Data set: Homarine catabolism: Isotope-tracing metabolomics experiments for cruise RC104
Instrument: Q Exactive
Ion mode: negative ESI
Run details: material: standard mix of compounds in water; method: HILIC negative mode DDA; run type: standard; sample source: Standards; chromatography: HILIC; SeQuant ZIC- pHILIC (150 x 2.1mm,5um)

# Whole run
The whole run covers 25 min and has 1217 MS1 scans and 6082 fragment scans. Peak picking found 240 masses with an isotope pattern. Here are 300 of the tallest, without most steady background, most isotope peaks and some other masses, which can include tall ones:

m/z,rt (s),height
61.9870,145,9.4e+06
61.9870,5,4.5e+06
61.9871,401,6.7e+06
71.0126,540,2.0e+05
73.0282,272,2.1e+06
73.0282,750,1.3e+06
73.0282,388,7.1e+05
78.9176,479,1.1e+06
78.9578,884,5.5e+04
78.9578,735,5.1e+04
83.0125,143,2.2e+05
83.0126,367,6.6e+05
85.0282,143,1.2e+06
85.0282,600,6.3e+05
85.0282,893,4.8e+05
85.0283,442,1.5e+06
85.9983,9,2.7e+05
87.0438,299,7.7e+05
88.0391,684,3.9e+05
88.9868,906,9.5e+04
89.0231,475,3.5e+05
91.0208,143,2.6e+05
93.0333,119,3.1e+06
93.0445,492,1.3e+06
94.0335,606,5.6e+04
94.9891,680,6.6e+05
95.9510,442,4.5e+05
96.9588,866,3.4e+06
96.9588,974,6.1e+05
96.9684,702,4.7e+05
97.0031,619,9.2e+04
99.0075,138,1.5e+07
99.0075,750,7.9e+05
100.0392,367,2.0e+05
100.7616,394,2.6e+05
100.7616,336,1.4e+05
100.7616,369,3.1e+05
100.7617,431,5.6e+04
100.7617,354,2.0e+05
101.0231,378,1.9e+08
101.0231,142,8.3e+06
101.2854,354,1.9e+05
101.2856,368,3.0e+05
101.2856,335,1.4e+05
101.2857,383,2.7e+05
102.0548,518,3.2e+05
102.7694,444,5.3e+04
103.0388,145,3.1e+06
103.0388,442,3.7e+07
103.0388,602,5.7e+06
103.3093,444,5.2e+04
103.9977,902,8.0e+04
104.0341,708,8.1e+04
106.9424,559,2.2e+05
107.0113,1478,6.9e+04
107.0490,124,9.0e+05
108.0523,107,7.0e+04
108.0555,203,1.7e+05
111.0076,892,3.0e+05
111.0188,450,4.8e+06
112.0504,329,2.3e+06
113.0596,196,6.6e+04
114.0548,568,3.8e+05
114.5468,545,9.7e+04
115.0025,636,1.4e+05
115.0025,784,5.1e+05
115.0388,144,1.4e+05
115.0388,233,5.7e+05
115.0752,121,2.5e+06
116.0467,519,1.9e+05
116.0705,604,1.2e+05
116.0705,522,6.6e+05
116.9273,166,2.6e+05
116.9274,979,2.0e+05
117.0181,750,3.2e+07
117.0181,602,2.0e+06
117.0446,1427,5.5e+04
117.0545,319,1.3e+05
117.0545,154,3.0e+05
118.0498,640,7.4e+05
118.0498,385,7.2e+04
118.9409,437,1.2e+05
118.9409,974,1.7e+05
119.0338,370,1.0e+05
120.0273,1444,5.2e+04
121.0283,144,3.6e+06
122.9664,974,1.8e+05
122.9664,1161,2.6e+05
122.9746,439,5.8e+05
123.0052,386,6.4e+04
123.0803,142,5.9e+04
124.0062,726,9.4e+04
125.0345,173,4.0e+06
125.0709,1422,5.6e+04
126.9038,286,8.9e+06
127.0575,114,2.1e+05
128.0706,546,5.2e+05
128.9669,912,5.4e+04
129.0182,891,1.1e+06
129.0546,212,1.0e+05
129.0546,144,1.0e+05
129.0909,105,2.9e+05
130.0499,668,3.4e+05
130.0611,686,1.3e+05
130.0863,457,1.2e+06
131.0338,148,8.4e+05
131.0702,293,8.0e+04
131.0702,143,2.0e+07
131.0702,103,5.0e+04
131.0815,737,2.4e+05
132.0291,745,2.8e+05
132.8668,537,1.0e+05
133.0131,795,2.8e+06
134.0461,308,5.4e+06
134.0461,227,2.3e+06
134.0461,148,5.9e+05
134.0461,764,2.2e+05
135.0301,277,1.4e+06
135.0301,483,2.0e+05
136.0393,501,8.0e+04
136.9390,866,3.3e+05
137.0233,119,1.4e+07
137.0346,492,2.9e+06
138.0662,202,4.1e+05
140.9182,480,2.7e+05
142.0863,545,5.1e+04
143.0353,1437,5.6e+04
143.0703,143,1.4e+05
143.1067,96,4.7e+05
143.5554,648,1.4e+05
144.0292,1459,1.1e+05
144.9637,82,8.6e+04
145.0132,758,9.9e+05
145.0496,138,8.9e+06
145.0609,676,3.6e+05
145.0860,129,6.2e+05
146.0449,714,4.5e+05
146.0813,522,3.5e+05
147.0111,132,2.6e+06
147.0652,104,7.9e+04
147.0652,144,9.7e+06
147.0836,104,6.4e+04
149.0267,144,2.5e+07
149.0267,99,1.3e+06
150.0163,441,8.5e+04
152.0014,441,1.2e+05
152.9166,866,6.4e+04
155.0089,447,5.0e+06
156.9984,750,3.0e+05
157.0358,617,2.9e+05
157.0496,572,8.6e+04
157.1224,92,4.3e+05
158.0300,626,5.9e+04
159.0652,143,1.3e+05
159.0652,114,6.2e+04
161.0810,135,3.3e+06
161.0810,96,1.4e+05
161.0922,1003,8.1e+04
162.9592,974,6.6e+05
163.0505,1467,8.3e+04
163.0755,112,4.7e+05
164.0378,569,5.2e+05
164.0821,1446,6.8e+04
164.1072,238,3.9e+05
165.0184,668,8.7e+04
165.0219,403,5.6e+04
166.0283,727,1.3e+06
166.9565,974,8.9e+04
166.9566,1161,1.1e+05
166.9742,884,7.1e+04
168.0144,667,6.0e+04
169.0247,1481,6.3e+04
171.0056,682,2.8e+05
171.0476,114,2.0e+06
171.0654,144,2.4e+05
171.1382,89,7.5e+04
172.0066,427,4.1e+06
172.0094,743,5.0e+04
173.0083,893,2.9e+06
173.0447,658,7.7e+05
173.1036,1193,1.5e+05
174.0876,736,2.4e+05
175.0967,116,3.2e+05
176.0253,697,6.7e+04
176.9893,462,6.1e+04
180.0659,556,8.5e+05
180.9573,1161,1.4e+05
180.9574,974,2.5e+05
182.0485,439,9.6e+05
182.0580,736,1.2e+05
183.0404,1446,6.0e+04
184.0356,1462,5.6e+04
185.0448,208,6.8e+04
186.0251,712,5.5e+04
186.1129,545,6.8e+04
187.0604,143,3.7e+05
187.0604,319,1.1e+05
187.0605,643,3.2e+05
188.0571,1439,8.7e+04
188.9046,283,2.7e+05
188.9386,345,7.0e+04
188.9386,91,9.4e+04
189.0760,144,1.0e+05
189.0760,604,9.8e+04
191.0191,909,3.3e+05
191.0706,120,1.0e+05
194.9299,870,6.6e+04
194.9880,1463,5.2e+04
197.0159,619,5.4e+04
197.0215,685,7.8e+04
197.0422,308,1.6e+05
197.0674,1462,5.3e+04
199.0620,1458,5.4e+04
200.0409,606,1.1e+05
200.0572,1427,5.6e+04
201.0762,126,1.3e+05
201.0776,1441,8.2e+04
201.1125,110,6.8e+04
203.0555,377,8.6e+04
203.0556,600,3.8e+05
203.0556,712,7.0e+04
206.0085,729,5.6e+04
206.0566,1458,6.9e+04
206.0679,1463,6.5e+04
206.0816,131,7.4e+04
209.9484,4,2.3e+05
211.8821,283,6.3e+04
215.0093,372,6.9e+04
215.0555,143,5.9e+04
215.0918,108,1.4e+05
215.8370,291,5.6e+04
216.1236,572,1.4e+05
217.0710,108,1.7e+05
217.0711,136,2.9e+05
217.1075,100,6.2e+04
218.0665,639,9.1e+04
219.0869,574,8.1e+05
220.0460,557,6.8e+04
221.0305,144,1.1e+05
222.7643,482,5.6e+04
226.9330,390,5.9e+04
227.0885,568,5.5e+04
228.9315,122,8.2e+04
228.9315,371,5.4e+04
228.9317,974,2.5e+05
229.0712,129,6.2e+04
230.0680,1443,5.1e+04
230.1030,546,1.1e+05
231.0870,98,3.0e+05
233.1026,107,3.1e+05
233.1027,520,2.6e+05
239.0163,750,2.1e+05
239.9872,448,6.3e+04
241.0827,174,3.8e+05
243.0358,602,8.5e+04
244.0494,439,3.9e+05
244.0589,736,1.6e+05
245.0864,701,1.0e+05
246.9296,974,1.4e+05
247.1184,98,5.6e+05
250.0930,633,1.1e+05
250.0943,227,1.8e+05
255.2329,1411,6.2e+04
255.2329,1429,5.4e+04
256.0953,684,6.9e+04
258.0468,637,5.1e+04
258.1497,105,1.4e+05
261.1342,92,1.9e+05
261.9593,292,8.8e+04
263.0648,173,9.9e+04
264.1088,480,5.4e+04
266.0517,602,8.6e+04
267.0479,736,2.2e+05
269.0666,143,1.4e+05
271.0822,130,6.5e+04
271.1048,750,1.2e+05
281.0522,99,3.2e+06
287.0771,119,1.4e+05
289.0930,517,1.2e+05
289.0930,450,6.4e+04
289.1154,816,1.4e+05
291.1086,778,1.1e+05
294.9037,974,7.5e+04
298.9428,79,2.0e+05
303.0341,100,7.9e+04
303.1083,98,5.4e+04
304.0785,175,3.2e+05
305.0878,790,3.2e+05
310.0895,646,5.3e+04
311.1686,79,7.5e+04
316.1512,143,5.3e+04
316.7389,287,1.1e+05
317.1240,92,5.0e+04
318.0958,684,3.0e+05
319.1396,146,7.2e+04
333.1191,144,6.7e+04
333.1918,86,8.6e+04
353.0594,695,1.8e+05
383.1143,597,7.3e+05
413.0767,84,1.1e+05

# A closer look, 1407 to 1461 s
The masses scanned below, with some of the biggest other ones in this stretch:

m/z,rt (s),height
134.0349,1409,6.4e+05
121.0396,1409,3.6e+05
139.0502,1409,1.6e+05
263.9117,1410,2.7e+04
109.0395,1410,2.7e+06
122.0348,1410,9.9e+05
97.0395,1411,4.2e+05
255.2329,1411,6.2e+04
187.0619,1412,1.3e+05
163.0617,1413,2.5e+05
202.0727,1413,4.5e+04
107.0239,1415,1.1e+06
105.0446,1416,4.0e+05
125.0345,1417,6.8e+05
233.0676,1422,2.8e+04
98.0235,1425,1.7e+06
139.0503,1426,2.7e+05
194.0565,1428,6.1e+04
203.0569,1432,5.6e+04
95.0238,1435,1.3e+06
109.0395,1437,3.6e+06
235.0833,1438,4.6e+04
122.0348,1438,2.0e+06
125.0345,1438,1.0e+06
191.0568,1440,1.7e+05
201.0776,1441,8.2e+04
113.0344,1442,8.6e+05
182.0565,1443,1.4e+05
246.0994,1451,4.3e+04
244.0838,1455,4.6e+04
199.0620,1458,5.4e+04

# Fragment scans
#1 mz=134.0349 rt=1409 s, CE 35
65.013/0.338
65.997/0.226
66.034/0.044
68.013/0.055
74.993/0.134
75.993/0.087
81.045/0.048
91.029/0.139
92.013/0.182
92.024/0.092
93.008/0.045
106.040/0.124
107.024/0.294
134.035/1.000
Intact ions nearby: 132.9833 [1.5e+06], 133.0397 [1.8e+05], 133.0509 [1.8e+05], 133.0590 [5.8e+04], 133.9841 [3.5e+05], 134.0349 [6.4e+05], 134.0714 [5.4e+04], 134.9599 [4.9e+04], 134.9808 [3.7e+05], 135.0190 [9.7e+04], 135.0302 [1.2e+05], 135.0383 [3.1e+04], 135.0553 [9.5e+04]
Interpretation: Ranked ion formulas (unconfirmed): C6H4N3O- 0.87. Top candidate: [M-H]- of C6H5N3O. Under C6H4N3O-: assigned product ions: 107.024 C5H3N2O-, 106.040 C5H4N3-, 93.008 C4HN2O-, 92.024 C4H2N3-, 91.029 C5H3N2-, 68.013 C3H2NO-, 66.034 C4H4N-, 65.997 C3NO-, 65.013 C3HN2-. Neutral losses: HCN to 107.024, CO to 106.040, C2H2O to 92.024, HNCO to 91.029.

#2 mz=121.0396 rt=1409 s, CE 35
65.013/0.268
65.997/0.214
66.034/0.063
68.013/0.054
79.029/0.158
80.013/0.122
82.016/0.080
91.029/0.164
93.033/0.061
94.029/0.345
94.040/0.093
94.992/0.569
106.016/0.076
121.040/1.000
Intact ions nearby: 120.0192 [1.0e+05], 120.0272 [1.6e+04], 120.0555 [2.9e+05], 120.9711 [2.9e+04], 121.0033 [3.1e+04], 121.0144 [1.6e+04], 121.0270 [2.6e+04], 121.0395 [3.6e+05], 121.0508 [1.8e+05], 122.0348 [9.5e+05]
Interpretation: Neutral losses: HCN to 94.029, CH2O to 91.029, C2H2O to 79.029. Small ions: 68.013 C3H2NO-.

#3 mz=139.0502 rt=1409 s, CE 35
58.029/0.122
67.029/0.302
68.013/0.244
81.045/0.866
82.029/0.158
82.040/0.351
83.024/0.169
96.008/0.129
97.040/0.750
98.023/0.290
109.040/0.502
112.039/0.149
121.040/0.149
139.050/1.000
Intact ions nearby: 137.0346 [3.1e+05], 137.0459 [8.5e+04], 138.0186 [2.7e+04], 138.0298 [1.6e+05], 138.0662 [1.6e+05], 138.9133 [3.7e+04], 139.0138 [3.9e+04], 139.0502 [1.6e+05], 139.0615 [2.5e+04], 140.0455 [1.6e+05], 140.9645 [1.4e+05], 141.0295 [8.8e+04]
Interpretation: Ranked ion formulas (unconfirmed): C6H7N2O2- 0.84. Under C6H7N2O2-: assigned product ions: 121.040 C6H5N2O-, 112.039 C5H6NO2-, 109.040 C5H5N2O-, 98.023 C4H4NO2-, 97.040 C4H5N2O-, 96.008 C4H2NO2-, 83.024 C3H3N2O-, 82.029 C4H4NO-, 81.045 C4H5N2-, 68.013 C3H2NO-, 67.029 C3H3N2-, 58.029 C2H4NO-. Neutral losses: H2O to 121.040, HCN to 112.039, CH2O to 109.040, C2H2O to 97.040.

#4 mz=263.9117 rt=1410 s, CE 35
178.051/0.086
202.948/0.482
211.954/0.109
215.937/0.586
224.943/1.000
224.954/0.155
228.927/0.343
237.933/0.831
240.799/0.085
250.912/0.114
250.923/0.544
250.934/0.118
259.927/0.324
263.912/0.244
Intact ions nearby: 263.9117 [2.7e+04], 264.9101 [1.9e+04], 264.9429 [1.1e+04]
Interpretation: Likely inorganic or metal-containing ion.

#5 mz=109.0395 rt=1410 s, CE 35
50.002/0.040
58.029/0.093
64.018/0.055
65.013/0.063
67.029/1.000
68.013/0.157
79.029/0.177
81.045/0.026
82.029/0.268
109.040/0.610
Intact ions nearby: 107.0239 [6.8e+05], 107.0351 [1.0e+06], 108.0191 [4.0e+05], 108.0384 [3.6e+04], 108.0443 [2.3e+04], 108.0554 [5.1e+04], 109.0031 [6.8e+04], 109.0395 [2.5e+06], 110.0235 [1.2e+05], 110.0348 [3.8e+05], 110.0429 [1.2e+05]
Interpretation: Neutral losses: HCN to 82.029, CH2O to 79.029, C2H2O to 67.029. Small ions: 68.013 C3H2NO-, 67.029 C3H3N2-.

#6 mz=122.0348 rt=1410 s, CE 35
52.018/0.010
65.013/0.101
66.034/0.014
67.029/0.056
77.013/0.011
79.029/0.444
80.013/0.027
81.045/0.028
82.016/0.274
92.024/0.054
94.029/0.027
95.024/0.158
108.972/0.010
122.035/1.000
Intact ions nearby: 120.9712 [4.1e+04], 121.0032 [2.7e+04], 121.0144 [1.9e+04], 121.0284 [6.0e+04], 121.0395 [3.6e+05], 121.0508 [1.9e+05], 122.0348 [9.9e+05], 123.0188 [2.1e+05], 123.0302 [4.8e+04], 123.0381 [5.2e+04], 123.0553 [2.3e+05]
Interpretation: Ranked ion formulas (unconfirmed): C5H4N3O- 0.86. Top candidate: [M-H]- of C5H5N3O. Under C5H4N3O-: assigned ions: 95.024 C4H3N2O-, 92.024 C4H2N3-, 80.013 C4H2NO-, 79.029 C4H3N2-, 67.029 C3H3N2-, 65.013 C3HN2-. Neutral losses: HCN to 95.024, CH2O to 92.024, HNCO to 79.029.

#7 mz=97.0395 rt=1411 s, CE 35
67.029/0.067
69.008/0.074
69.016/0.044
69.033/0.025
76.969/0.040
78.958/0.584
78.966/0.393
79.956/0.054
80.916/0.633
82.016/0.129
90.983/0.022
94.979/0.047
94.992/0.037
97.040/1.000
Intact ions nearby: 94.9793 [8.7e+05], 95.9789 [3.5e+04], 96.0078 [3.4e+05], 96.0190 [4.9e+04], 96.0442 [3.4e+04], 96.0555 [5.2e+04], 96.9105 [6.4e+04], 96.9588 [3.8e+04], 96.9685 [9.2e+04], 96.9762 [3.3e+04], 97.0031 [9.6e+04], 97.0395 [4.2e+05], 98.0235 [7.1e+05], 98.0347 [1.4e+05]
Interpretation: Neutral losses: C2H4 to 69.008, CH2O to 67.029. Small ions: 69.008 C2HN2O-, 67.029 C3H3N2-.

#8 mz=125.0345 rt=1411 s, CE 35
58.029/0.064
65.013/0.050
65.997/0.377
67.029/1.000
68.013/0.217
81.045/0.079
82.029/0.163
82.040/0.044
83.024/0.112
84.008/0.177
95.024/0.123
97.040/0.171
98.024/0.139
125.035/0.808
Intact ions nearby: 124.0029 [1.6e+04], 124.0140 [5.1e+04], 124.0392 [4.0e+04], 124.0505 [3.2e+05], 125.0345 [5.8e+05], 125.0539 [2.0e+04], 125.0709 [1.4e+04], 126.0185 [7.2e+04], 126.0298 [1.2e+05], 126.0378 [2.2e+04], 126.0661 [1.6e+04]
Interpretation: Best ion formula, uncertain: C5H5N2O2-. This spectrum alone may not be enough to confirm it.
Peaks:
- 125.035 = precursor
- 98.024 = C4H4NO2- (HCN lost)
- 97.040 = C4H5N2O- (CO lost)
- 95.024 = C4H3N2O- (CH2O lost)
- 84.008 = C3H2NO2- (C2H3N lost)
- 83.024 = C3H3N2O- (C2H2O lost)
- 82.029 = C4H4NO- (HNCO lost)
- 81.045 = C4H5N2- (CO2 lost)
- 68.013 = C3H2NO- (C2H3NO lost)
- 67.029 = C3H3N2- (C2H2O2 lost)
- 65.997 = C3NO- (C2H5NO lost)
- 65.013 = C3HN2- (C2H4O2 lost)
- 58.029 = C2H4NO- (C3HNO lost)

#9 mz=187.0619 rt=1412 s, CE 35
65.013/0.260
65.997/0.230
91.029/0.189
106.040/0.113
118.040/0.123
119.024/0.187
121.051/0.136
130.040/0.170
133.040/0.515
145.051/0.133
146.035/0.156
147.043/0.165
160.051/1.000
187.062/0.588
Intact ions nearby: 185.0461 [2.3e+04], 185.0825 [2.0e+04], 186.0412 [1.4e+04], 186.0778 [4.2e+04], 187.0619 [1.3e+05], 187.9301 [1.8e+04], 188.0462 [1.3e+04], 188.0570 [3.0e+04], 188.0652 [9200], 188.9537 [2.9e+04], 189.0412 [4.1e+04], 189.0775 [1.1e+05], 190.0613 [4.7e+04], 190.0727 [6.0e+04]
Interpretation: Ranked ion formulas (unconfirmed): C9H7N4O- 0.65. Under C9H7N4O-: fragment formulas: 160.051 C8H6N3O-, 146.035 C7H4N3O-, 145.051 C7H5N4-, 133.040 C7H5N2O-, 130.040 C7H4N3-, 121.051 C5H5N4-, 118.040 C6H4N3-, 106.040 C5H4N3-, 91.029 C5H3N2-, 65.997 C3NO-, 65.013 C3HN2-. Neutral losses: HCN to 160.051, C2H2O to 145.051.

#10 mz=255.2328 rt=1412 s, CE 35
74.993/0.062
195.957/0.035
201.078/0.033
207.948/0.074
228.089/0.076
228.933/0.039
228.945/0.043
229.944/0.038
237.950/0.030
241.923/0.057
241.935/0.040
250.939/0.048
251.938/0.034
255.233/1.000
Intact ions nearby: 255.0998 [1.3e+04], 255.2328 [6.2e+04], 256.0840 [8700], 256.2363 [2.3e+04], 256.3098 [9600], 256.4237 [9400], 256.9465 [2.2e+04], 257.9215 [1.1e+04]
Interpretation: Ion formula C16H31O2-; adduct and structure open.

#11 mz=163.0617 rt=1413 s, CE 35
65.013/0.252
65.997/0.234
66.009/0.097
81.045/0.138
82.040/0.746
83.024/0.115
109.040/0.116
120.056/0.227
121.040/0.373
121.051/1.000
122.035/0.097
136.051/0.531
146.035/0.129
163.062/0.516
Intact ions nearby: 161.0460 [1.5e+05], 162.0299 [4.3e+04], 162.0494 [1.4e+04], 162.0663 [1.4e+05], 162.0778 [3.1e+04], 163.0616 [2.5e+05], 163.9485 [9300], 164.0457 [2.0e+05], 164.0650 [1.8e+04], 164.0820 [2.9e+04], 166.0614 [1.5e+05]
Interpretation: Best ion formula, uncertain: C7H7N4O-. This spectrum alone may not be enough to confirm it.
Peaks:
- 163.062 = precursor
- 146.035 = C7H4N3O- (NH3 lost)
- 136.051 = C6H6N3O- (HCN lost)
- 122.035 = C5H4N3O- (C2H3N lost)
- 121.051 = C5H5N4- (C2H2O lost)
- 121.040 = C6H5N2O- (CH2N2 lost)
- 120.056 = C6H6N3- (HNCO lost)
- 109.040 = C5H5N2O- (C2H2N2 lost)
- 83.024 = C3H3N2O- (C4H4N2 lost)
- 82.040 = C3H4N3- (C4H3NO lost)
- 81.045 = C4H5N2- (C3H2N2O lost)
- 65.997 = C3NO- (C4H7N3 lost)
- 65.013 = C3HN2- (C4H6N2O lost)

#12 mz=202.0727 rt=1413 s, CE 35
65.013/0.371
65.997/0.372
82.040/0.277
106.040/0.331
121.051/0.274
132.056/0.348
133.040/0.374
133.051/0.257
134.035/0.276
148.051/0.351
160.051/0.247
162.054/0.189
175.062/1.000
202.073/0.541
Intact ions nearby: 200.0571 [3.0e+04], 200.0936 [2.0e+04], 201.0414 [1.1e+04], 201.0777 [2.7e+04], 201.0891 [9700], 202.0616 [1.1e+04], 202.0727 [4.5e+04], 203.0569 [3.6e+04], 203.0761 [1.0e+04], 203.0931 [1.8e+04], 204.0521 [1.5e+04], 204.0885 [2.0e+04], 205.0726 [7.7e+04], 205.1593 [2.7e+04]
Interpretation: Best ion formula, uncertain: C9H8N5O-.
Peaks:
- 202.073 = precursor
- 175.062 = C8H7N4O- (HCN lost)
- 160.051 = C8H6N3O- (CH2N2 lost)
- 148.051 = C7H6N3O- (C2H2N2 lost)
- 134.035 = C6H4N3O- (C3H4N2 lost)
- 133.051 = C6H5N4- (C3H3NO lost)
- 133.040 = C7H5N2O- (C2H3N3 lost)
- 132.056 = C7H6N3- (C2H2N2O lost)
- 121.051 = C5H5N4- (C4H3NO lost)
- 106.040 = C5H4N3- (C4H4N2O lost)
- 82.040 = C3H4N3- (C6H4N2O lost)
- 65.997 = C3NO- (C6H8N4 lost)
- 65.013 = C3HN2- (C6H7N3O lost)

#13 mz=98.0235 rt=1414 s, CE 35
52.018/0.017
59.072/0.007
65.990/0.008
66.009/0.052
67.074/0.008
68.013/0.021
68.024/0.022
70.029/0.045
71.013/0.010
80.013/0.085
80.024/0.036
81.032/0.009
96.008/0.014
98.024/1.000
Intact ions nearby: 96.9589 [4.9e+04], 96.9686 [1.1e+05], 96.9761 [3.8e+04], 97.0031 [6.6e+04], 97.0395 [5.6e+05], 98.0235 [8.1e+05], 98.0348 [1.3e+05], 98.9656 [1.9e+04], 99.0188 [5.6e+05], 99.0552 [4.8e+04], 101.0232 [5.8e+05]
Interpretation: Neutral losses: H2O to 80.013, CO to 70.029, CH2O to 68.013, CH2O2 to 52.018. Small ions: 71.013 C3H3O2-, 70.029 C3H4NO-, 68.013 C3H2NO-, 52.018 C3H2N-.

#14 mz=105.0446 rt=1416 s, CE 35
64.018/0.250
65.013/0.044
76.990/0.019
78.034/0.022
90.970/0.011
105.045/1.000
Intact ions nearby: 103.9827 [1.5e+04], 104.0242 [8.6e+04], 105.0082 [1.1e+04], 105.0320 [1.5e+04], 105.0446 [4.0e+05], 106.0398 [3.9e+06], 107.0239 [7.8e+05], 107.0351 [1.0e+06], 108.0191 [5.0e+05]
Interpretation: Likely formula C6H6N2 ([M-H]-, ion C6H5N2-).
Peaks:
- 105.045 = precursor
- 78.034 = C5H4N- (HCN lost)
- 65.013 = C3HN2- (C3H4 lost)
- 64.018 = C4H2N- (C2H3N lost)

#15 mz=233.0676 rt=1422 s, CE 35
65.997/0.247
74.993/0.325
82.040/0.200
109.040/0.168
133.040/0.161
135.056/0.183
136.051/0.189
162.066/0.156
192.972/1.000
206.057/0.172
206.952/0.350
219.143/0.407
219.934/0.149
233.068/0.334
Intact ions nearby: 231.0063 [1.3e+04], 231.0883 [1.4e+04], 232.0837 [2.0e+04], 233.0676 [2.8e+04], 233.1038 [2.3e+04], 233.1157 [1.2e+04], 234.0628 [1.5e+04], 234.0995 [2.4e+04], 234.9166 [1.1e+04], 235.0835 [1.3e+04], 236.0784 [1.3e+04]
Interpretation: Unassigned. The spectrum may be mixed.

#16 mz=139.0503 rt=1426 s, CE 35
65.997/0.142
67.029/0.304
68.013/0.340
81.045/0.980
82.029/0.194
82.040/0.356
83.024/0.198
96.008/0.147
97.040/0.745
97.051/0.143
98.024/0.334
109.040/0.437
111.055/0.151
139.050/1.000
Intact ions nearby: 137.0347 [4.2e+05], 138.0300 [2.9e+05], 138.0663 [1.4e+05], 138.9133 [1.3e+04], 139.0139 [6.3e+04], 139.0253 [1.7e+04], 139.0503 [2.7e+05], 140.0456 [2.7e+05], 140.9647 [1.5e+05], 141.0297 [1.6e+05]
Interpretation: Ranked ion formulas (unconfirmed): C6H7N2O2- 0.85. Under C6H7N2O2-: assigned product ions: 111.055 C5H7N2O-, 109.040 C5H5N2O-, 98.024 C4H4NO2-, 97.040 C4H5N2O-, 96.008 C4H2NO2-, 83.024 C3H3N2O-, 82.029 C4H4NO-, 81.045 C4H5N2-, 68.013 C3H2NO-, 67.029 C3H3N2-, 65.997 C3NO-. Neutral losses: CO to 111.055, CH2O to 109.040, C2H2O to 97.040.

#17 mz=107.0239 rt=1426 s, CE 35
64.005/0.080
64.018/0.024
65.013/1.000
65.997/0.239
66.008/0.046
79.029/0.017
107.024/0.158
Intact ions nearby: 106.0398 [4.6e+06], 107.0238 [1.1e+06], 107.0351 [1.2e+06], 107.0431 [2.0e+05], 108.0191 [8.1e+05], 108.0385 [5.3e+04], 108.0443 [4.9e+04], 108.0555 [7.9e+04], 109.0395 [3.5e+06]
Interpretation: Likely formula C5H4N2O ([M-H]-, ion C5H3N2O-).
Chance of each structure for C5H4N2O [M-H]-:
- 2-(1-hydroxyethylidene)propanedinitrile, CC(O)=C(C#N)C#N 0.07
- 5-methyl-1,2-oxazole-4-carbonitrile, Cc1oncc1C#N 0.04
- not listed 0.89
Peaks:
- 107.024 = precursor
- 65.997 = C3NO- (C2H3N lost)
- 65.013 = C3HN2- (C2H2O lost)

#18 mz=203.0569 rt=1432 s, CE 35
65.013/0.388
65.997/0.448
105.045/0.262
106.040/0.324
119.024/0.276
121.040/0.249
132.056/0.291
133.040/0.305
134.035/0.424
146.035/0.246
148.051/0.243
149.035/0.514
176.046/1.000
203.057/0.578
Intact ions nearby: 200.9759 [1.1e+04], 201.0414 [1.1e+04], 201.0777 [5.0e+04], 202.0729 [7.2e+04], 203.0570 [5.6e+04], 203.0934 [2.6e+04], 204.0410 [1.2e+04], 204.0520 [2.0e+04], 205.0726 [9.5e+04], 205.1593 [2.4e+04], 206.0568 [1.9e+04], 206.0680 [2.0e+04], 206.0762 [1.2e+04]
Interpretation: Precursor ion composition C9H7N4O2-; no structure assigned.
Peaks:
- 203.057 = precursor
- 176.046 = C8H6N3O2- (HCN lost)
- 149.035 = C7H5N2O2- (C2H2N2 lost)
- 148.051 = C7H6N3O- (C2HNO lost)
- 146.035 = C7H4N3O- (C2H3NO lost)
- 134.035 = C6H4N3O- (C3H3NO lost)
- 133.040 = C7H5N2O- (C2H2N2O lost)
- 132.056 = C7H6N3- (C2HNO2 lost)
- 121.040 = C6H5N2O- (C3H2N2O lost)
- 106.040 = C5H4N3- (C4H3NO2 lost)
- 105.045 = C6H5N2- (C3H2N2O2 lost)
- 65.997 = C3NO- (C6H7N3O lost)
- 65.013 = C3HN2- (C6H6N2O2 lost)

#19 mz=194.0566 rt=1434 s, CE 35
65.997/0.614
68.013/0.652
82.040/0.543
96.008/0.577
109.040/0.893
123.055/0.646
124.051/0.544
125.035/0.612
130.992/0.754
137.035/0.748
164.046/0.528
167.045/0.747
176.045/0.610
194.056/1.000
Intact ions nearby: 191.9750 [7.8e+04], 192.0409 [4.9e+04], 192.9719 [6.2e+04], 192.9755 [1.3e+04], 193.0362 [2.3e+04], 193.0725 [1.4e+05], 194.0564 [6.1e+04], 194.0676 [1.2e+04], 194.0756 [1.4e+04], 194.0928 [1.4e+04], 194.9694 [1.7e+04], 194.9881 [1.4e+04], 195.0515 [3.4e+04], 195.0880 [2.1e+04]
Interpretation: Neutral losses: H2O to 176.045, HCN to 167.045, CH2O to 164.046. Small ions: 68.013 C3H2NO-.

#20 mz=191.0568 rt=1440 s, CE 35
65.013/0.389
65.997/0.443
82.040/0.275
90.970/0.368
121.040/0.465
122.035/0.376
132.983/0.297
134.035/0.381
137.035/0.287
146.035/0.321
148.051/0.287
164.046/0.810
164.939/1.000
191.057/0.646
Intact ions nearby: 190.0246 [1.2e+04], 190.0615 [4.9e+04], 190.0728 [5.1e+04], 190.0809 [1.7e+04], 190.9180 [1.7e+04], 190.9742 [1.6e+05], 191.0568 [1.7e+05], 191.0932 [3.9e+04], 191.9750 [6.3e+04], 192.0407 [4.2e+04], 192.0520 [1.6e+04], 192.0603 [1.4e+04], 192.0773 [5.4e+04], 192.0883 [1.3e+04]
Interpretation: Best ion formula, uncertain: C8H7N4O2-. This ion alone may not settle the call. The spectrum may be mixed.
Peaks:
- 191.057 = precursor
- 164.046 = C7H6N3O2- (HCN lost)
- 148.051 = C7H6N3O- (HNCO lost)
- 146.035 = C7H4N3O- (CH3NO lost)
- 137.035 = C6H5N2O2- (C2H2N2 lost)
- 134.035 = C6H4N3O- (C2H3NO lost)
- 122.035 = C5H4N3O- (C3H3NO lost)
- 121.040 = C6H5N2O- (C2H2N2O lost)
- 82.040 = C3H4N3- (C5H3NO2 lost)
- 65.997 = C3NO- (C5H7N3O lost)
- 65.013 = C3HN2- (C5H6N2O2 lost)

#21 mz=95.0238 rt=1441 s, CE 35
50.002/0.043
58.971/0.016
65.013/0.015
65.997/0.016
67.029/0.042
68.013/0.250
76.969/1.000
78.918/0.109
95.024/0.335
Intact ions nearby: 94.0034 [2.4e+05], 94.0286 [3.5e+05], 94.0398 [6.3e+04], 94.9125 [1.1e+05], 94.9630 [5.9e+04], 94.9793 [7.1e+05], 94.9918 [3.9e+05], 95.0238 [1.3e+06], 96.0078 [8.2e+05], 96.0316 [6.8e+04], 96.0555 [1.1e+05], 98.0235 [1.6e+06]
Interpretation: Small ions: 68.013 C3H2NO-. The spectrum may be mixed.

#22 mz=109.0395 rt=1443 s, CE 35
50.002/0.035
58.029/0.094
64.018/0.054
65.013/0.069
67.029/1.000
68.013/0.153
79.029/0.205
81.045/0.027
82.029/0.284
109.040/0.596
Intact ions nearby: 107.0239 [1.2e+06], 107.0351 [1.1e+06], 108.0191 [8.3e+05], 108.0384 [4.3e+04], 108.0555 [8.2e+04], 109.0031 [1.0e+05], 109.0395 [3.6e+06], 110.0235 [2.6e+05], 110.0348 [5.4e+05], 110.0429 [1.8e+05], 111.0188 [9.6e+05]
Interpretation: Best ion formula, uncertain: C5H5N2O-. Possibly formed in the source.
Peaks:
- 109.040 = precursor
- 82.029 = C4H4NO- (HCN lost)
- 79.029 = C4H3N2- (CH2O lost)
- 68.013 = C3H2NO- (C2H3N lost)
- 67.029 = C3H3N2- (C2H2O lost)
- 65.013 = C3HN2- (C2H4O lost)
- 64.018 = C4H2N- (CH3NO lost)

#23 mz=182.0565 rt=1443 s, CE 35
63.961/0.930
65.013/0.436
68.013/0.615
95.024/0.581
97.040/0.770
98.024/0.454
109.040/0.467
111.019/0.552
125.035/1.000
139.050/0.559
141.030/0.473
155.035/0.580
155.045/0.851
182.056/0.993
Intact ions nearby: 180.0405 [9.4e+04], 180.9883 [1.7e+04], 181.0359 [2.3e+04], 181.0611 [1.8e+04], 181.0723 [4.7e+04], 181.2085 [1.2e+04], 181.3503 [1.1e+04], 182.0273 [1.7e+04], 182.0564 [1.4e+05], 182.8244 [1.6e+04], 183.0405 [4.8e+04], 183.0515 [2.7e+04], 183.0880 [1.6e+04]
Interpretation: Best ion formula, uncertain: C7H8N3O3-. This ion alone may not settle the call.
Peaks:
- 182.056 = precursor
- 155.045 = C6H7N2O3- (HCN lost)
- 141.030 = C5H5N2O3- (C2H3N lost)
- 139.050 = C6H7N2O2- (HNCO lost)
- 125.035 = C5H5N2O2- (C2H3NO lost)
- 111.019 = C4H3N2O2- (C3H5NO lost)
- 109.040 = C5H5N2O- (C2H3NO2 lost)
- 98.024 = C4H4NO2- (C3H4N2O lost)
- 97.040 = C4H5N2O- (C3H3NO2 lost)
- 95.024 = C4H3N2O- (C3H5NO2 lost)
- 68.013 = C3H2NO- (C4H6N2O2 lost)
- 65.013 = C3HN2- (C4H7NO3 lost)

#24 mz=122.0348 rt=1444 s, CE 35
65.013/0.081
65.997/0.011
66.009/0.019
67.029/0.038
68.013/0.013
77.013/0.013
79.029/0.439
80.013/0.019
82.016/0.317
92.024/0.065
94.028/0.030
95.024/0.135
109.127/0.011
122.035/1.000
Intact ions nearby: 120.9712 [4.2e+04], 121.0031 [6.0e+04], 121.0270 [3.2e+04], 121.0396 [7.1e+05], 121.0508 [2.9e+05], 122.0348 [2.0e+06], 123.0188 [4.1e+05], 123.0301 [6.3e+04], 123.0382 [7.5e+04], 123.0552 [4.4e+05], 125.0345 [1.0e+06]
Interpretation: Likely formula C5H5N3O ([M-H]-, ion C5H4N3O-).
Peaks:
- 122.035 = precursor
- 95.024 = C4H3N2O- (HCN lost)
- 92.024 = C4H2N3- (CH2O lost)
- 80.013 = C4H2NO- (CH2N2 lost)
- 79.029 = C4H3N2- (HNCO lost)
- 67.029 = C3H3N2- (C2HNO lost)
- 65.013 = C3HN2- (C2H3NO lost)

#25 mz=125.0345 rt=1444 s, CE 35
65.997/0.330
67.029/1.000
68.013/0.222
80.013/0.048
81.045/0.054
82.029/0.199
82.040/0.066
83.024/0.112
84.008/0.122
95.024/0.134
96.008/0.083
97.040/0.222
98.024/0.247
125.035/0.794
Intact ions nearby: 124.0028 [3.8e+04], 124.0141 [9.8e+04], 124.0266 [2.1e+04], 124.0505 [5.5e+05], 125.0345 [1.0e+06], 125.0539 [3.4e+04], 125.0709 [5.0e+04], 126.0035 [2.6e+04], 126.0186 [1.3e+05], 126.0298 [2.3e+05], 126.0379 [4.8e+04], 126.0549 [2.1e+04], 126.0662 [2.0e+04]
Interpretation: Best ion formula, uncertain: C5H5N2O2-. This ion alone may not settle the call.
Peaks:
- 125.035 = precursor
- 98.024 = C4H4NO2- (HCN lost)
- 97.040 = C4H5N2O- (CO lost)
- 96.008 = C4H2NO2- (CH3N lost)
- 95.024 = C4H3N2O- (CH2O lost)
- 84.008 = C3H2NO2- (C2H3N lost)
- 83.024 = C3H3N2O- (C2H2O lost)
- 82.029 = C4H4NO- (HNCO lost)
- 81.045 = C4H5N2- (CO2 lost)
- 80.013 = C4H2NO- (CH3NO lost)
- 68.013 = C3H2NO- (C2H3NO lost)
- 67.029 = C3H3N2- (C2H2O2 lost)
- 65.997 = C3NO- (C2H5NO lost)

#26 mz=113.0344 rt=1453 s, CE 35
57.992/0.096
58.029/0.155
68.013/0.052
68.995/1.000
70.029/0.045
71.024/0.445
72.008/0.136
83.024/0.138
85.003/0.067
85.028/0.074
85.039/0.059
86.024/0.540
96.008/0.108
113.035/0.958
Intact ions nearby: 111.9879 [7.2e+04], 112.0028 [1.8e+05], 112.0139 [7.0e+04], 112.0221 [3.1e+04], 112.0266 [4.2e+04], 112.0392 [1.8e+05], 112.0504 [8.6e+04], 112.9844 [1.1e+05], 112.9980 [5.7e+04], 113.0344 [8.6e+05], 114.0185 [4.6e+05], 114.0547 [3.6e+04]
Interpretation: Neutral losses: NH3 to 96.008, HCN to 86.024, CH2O to 83.024, C2H2O to 71.024. Small ions: 96.008 C4H2NO2-, 86.024 C3H4NO2-, 85.039 C3H5N2O-, 83.024 C3H3N2O-, 72.008 C2H2NO2-, 71.024 C2H3N2O-, 68.013 C3H2NO-, 58.029 C2H4NO-.

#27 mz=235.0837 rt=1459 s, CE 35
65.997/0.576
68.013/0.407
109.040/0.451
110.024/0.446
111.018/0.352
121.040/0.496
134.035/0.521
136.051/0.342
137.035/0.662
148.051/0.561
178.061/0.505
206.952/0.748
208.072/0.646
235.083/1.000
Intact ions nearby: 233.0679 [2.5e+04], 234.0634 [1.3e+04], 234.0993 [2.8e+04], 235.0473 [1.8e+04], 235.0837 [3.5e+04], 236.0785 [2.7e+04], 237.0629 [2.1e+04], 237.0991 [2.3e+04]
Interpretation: Best ion formula, uncertain: C10H11N4O3-. A better scan would help confirm this.
Peaks:
- 235.083 = precursor
- 208.072 = C9H10N3O3- (HCN lost)
- 178.061 = C8H8N3O2- (C2H3NO lost)
- 148.051 = C7H6N3O- (C3H5NO2 lost)
- 137.035 = C6H5N2O2- (C4H6N2O lost)
- 136.051 = C6H6N3O- (C4H5NO2 lost)
- 134.035 = C6H4N3O- (C4H7NO2 lost)
- 121.040 = C6H5N2O- (C4H6N2O2 lost)
- 111.018 = C4H3N2O2- (C6H8N2O lost)
- 110.024 = C5H4NO2- (C5H7N3O lost)
- 109.040 = C5H5N2O- (C5H6N2O2 lost)
- 68.013 = C3H2NO- (C7H9N3O2 lost)
- 65.997 = C3NO- (C7H11N3O2 lost)

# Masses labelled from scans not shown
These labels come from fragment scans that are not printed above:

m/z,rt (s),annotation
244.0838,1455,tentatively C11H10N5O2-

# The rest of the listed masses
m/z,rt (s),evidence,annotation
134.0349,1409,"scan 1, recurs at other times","unknown (perhaps background, or a peak's tail)"
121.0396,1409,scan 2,unknown
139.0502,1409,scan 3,unknown
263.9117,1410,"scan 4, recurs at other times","probably an inorganic or metal-containing ion (perhaps background, or a peak's tail)"
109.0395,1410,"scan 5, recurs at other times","unknown (perhaps background, or a peak's tail)"
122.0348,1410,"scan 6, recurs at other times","unknown (perhaps background, or a peak's tail)"
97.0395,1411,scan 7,unknown
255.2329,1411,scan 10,probably C16H31O2-
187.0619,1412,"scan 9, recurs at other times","unknown (perhaps background, or a peak's tail)"
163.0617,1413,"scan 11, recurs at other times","tentatively C7H7N4O- (perhaps background, or a peak's tail)"
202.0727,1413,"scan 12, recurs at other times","tentatively C9H8N5O- (perhaps background, or a peak's tail)"
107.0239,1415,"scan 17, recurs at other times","probably C5H4N2O [M-H]- (perhaps background, or a peak's tail)"
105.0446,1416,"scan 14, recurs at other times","probably C6H6N2 [M-H]- (perhaps background, or a peak's tail)"
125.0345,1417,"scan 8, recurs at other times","tentatively C5H5N2O2- (perhaps background, or a peak's tail)"
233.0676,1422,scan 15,unknown
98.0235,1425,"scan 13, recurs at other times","unknown (perhaps background, or a peak's tail)"
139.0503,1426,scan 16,unknown
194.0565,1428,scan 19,unknown
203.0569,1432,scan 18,C9H7N4O2-
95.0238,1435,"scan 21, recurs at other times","unknown (perhaps background, or a peak's tail)"
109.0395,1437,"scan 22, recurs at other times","tentatively C5H5N2O- (perhaps background, or a peak's tail)"
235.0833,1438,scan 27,tentatively C10H11N4O3-
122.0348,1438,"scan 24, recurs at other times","probably C5H5N3O [M-H]- (perhaps background, or a peak's tail)"
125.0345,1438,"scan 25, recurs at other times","tentatively C5H5N2O2- (perhaps background, or a peak's tail)"
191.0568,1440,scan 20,tentatively C8H7N4O2- (the spectrum may be mixed)
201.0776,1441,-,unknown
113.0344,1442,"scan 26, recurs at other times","unknown (perhaps background, or a peak's tail)"
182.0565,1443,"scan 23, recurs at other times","tentatively C7H8N3O3- (perhaps background, or a peak's tail)"
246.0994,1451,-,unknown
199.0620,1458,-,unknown